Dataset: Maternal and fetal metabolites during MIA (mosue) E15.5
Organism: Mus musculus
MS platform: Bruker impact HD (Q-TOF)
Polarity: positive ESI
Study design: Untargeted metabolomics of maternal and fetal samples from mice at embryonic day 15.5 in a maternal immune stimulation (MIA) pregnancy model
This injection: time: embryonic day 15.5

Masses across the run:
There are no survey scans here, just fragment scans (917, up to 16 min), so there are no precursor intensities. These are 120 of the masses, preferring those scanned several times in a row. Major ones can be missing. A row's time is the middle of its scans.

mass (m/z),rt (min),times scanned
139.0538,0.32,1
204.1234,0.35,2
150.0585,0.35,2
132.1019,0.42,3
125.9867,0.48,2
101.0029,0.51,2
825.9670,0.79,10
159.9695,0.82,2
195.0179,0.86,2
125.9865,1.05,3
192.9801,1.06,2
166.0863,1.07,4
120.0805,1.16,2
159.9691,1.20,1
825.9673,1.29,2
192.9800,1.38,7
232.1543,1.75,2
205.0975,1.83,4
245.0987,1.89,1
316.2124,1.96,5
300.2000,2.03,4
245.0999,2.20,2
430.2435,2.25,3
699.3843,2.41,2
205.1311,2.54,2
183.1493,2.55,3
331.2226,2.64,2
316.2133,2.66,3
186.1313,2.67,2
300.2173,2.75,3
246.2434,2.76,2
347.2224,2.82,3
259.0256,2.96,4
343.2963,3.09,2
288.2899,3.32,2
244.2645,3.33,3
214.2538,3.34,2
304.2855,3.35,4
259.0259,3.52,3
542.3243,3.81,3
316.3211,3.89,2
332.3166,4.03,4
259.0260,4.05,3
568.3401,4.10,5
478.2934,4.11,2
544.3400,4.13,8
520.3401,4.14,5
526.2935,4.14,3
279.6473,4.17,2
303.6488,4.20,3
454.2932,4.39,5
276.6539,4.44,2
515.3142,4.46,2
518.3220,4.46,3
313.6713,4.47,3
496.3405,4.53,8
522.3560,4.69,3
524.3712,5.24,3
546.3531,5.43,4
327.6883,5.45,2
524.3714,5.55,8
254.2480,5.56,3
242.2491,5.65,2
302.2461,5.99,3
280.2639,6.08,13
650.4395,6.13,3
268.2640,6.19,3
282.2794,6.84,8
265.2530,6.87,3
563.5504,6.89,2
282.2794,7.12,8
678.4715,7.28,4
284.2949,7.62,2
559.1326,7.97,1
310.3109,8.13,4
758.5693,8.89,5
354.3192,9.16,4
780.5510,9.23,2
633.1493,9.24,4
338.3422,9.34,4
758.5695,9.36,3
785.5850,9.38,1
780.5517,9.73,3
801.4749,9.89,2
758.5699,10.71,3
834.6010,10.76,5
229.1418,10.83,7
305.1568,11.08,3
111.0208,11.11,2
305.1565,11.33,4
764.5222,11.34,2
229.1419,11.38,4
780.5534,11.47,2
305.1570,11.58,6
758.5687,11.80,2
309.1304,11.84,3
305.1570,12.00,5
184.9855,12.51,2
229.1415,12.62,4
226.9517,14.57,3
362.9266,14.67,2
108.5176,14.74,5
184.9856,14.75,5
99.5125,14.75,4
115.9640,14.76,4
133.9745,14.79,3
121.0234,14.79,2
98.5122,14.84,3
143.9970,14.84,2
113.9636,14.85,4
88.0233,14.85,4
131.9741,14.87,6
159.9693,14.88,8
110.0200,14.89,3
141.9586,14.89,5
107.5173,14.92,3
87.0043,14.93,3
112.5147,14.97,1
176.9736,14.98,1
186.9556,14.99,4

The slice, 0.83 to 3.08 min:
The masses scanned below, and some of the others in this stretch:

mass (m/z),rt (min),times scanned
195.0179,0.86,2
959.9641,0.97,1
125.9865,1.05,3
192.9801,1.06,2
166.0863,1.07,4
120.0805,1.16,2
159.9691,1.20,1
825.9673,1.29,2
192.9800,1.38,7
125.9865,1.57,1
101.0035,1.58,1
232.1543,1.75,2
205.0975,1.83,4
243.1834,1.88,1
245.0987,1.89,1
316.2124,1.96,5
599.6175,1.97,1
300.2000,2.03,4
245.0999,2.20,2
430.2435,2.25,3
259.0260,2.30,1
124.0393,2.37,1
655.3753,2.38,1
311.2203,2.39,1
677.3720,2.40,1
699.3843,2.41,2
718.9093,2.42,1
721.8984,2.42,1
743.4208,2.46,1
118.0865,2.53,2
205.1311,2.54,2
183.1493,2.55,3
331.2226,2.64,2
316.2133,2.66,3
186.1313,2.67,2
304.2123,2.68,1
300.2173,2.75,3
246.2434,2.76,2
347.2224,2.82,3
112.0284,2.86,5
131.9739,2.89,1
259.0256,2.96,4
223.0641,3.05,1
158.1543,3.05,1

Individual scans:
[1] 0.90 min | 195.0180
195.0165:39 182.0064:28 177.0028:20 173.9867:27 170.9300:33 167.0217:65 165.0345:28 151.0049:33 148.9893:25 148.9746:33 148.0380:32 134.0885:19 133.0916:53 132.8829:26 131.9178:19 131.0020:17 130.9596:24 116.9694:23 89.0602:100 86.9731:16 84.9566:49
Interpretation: Neutral losses: CO to 167.0217, CH2O2 + H2O to 131.0020.

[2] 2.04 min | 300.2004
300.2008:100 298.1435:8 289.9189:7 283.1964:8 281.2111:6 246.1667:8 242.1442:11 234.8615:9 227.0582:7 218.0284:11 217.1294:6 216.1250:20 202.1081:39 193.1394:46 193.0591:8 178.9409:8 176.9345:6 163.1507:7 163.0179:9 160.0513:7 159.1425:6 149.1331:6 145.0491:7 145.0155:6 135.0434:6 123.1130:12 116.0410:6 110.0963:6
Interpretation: Neutral losses: 3 H2O to 246.1667.

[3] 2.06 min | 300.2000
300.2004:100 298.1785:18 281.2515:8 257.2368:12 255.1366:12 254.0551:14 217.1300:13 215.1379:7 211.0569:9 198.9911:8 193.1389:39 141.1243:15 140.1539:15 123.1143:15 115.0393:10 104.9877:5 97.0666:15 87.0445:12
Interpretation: Unassigned.

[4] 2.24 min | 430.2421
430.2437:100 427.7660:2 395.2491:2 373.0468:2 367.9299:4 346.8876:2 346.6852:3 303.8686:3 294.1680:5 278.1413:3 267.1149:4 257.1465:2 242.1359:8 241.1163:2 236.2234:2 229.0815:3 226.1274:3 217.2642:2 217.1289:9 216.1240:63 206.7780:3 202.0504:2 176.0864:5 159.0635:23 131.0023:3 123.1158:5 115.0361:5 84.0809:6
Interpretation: Tentative composition C21H36NO8+. A better scan would help confirm this.

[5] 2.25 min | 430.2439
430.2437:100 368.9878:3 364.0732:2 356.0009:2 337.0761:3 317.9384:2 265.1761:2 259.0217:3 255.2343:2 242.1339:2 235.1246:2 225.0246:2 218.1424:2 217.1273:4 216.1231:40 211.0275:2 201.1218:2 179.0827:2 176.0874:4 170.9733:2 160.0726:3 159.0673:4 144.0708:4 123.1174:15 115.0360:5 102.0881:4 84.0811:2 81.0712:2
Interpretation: Tentatively COC(=O)CCC(=O)OCCN1C(C)(C)CC(OC(=O)CCC(=O)OC)CC1(C)C (C21H35NO8, [M+H]+). A better scan would help confirm this.
Candidates for C21H35NO8 [M+H]+, with the chance of each:
  COC(=O)CCC(=O)OCCN1C(C)(C)CC(OC(=O)CCC(=O)OC)CC1(C)C: 60%
  none of these: 40%
Assigned peaks:
  84.0811 C5H10N+
  159.0673 C10H9NO+•
  216.1231 C10H18NO4+
  430.2437 C21H36NO8+ (precursor)

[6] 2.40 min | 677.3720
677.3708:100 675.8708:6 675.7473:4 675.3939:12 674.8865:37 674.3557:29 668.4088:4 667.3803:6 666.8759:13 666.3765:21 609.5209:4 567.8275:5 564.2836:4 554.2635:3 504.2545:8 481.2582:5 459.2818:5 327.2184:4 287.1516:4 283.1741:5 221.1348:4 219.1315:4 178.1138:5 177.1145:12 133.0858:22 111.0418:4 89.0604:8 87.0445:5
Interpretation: Unknown.

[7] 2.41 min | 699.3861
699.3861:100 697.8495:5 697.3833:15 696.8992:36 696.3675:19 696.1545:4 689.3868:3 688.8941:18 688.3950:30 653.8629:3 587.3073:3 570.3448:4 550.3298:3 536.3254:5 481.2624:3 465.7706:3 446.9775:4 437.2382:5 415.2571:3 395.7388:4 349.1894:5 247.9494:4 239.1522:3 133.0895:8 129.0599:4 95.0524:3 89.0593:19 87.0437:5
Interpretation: Neutral losses: C5H7NO3 to 570.3448.

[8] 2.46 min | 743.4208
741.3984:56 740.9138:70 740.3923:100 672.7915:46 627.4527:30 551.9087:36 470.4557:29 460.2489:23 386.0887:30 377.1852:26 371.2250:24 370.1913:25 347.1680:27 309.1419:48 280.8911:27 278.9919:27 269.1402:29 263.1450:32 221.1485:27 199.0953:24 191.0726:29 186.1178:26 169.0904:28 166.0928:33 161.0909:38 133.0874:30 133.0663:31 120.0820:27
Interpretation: Unassigned.

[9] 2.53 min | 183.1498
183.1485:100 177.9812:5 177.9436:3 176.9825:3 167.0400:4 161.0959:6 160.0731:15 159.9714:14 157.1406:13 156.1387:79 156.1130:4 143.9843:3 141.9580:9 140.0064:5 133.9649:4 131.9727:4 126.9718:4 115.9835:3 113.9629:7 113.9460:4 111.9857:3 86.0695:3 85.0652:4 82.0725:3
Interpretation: Ion C10H19N2O+, likely [M+H]+ of C10H18N2O; structure open. A better scan would help confirm this.
Assigned peaks:
  85.0652 C5H9O+ loss of C5H10N2
  156.1387 C9H18NO+ loss of HCN
  183.1485 C10H19N2O+ (precursor)

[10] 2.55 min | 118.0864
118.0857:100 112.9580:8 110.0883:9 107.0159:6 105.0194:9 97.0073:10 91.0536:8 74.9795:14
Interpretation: Tentative composition C5H12NO2+.

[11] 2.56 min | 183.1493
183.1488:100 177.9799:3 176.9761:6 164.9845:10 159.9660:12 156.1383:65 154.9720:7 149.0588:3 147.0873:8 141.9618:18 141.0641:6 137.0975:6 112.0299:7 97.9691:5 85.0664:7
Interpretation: Composition C10H19N2O+; not identified further. A better scan would help confirm this.

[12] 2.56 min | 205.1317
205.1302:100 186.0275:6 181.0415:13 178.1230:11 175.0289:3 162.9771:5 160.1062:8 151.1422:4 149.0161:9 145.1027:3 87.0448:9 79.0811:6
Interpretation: Elutes with scan 9, and together they fit one molecule, C10H18N2O, as [M+H]+ there and [M+Na]+ here. That would make the ion C10H18N2NaO+.

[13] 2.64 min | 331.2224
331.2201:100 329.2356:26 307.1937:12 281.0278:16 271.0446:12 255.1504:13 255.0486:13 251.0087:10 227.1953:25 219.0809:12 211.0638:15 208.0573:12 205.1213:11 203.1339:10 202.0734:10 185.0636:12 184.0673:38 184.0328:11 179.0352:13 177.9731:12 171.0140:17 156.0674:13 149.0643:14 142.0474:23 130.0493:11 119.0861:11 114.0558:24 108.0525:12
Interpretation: Composition C16H31N2O5+; not identified further. A better scan would help confirm this. Some main peaks are unassigned, so the spectrum may be mixed.

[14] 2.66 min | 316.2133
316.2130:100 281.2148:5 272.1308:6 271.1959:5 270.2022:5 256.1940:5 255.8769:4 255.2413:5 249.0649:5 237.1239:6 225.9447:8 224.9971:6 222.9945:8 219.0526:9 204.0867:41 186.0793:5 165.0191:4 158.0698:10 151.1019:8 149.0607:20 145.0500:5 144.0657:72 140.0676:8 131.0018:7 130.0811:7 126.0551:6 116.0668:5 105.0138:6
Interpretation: Tentative composition C16H30NO5+.
Assigned peaks:
  126.0551 C6H8NO2+
  144.0657 C6H10NO3+
  145.0500 C6H9O4+
  204.0867 C8H14NO5+
  316.2130 C16H30NO5+ (precursor)

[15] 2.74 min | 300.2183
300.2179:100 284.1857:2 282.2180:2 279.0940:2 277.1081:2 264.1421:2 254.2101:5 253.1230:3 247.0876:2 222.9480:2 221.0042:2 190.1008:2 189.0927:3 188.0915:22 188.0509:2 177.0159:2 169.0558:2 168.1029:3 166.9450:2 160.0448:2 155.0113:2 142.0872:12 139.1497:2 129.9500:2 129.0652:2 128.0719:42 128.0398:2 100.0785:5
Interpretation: Tentative composition C16H30NO4+. A better scan would help confirm this.

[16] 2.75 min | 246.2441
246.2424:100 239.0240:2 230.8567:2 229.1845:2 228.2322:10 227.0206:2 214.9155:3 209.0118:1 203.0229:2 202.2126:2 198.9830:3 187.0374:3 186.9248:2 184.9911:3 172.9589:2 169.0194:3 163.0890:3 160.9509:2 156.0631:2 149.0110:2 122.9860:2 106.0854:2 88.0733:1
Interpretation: Tentative composition C14H32NO2+. A better scan would help confirm this.

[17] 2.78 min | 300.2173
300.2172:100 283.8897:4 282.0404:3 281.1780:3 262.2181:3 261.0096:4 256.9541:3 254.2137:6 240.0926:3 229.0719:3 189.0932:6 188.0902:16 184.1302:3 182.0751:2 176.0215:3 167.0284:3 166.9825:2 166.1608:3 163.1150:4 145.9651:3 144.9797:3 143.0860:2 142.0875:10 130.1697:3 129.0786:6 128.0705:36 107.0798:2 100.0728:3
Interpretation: Ion C16H30NO4+, likely [M+H]+ of C16H29NO4; structure open.
Candidates for C16H29NO4 [M+H]+, with the chance of each:
  4-(2-ethylhexoxy)-4-oxo-2-pyrrolidin-1-ylbutanoic acid, CCCCC(CC)COC(=O)CC(C(=O)O)N1CCCC1: 7%
  4-octan-3-yloxy-4-oxo-3-pyrrolidin-1-ylbutanoic acid, CCCCCC(CC)OC(=O)C(CC(=O)O)N1CCCC1: 6%
  none of these: 87%
Assigned peaks:
  128.0705 C6H10NO2+
  143.0860 C11H11+
  188.0902 C8H14NO4+
  300.2172 C16H30NO4+ (precursor)

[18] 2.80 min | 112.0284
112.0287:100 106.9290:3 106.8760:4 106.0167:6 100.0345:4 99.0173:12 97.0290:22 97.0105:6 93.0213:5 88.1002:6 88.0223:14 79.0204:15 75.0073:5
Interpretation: Not annotated.

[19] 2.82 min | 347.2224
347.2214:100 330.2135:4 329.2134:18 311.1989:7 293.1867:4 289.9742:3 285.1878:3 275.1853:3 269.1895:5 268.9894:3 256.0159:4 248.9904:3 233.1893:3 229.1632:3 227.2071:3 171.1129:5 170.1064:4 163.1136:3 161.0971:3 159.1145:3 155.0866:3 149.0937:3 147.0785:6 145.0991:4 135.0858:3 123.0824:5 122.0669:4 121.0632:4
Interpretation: Ion C21H31O4+, likely [M+H]+ of C21H30O4; structure open.

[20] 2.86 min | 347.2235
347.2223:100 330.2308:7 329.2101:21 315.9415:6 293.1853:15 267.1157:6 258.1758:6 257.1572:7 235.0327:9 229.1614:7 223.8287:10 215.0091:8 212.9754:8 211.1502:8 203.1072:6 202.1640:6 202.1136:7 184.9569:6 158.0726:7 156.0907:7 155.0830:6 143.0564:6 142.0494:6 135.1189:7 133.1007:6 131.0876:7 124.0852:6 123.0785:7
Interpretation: Composition C21H31O4+; not identified further. A better scan would help confirm this.

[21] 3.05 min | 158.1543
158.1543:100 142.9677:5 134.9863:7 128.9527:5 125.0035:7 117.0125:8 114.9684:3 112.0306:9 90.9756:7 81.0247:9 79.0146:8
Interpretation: Tentative composition C9H20NO+. A better scan would help confirm this.

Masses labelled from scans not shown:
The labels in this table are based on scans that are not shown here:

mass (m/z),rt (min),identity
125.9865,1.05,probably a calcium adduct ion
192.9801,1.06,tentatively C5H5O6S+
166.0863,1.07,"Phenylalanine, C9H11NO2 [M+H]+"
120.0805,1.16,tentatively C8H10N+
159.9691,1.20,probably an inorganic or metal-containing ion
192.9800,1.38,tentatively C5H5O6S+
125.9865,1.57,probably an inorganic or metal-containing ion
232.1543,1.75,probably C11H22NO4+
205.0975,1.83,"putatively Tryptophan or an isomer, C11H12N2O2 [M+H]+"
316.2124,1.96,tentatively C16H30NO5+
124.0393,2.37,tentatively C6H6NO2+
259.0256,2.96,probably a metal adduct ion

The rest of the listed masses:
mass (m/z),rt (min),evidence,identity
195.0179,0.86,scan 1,no label
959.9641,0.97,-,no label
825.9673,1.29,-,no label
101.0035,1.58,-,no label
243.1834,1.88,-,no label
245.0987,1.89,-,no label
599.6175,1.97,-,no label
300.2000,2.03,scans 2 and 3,no label
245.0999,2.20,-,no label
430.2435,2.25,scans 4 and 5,"tentatively COC(=O)CCC(=O)OCCN1C(C)(C)CC(OC(=O)CCC(=O)OC)CC1(C)C, C21H35NO8 [M+H]+, usually a lab contaminant"
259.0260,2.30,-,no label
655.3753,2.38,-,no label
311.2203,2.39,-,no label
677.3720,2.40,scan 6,no label
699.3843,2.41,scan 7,no label
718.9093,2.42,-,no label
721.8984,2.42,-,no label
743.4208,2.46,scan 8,no label
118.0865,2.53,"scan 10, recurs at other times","tentatively C5H12NO2+ (perhaps background, or a peak's tail)"
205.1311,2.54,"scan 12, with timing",probably [M+Na]+ of the molecule that gives 183.1493 (C10H18N2O)
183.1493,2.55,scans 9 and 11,probably C10H18N2O [M+H]+
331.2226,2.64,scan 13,probably C16H31N2O5+ (the spectrum may be mixed)
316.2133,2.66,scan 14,tentatively C16H30NO5+
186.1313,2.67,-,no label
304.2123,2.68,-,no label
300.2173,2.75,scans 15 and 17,probably C16H29NO4 [M+H]+
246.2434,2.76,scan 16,tentatively C14H32NO2+
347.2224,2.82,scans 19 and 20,probably C21H30O4 [M+H]+
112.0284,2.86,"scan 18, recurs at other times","no label (perhaps background, or a peak's tail)"
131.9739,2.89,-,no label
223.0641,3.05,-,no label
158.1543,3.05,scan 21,tentatively C9H20NO+

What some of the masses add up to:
- At 2.55 min, 2 masses probably come from one molecule, C10H18N2O: 183.1493 [M+H]+ and 205.1311 [M+Na]+.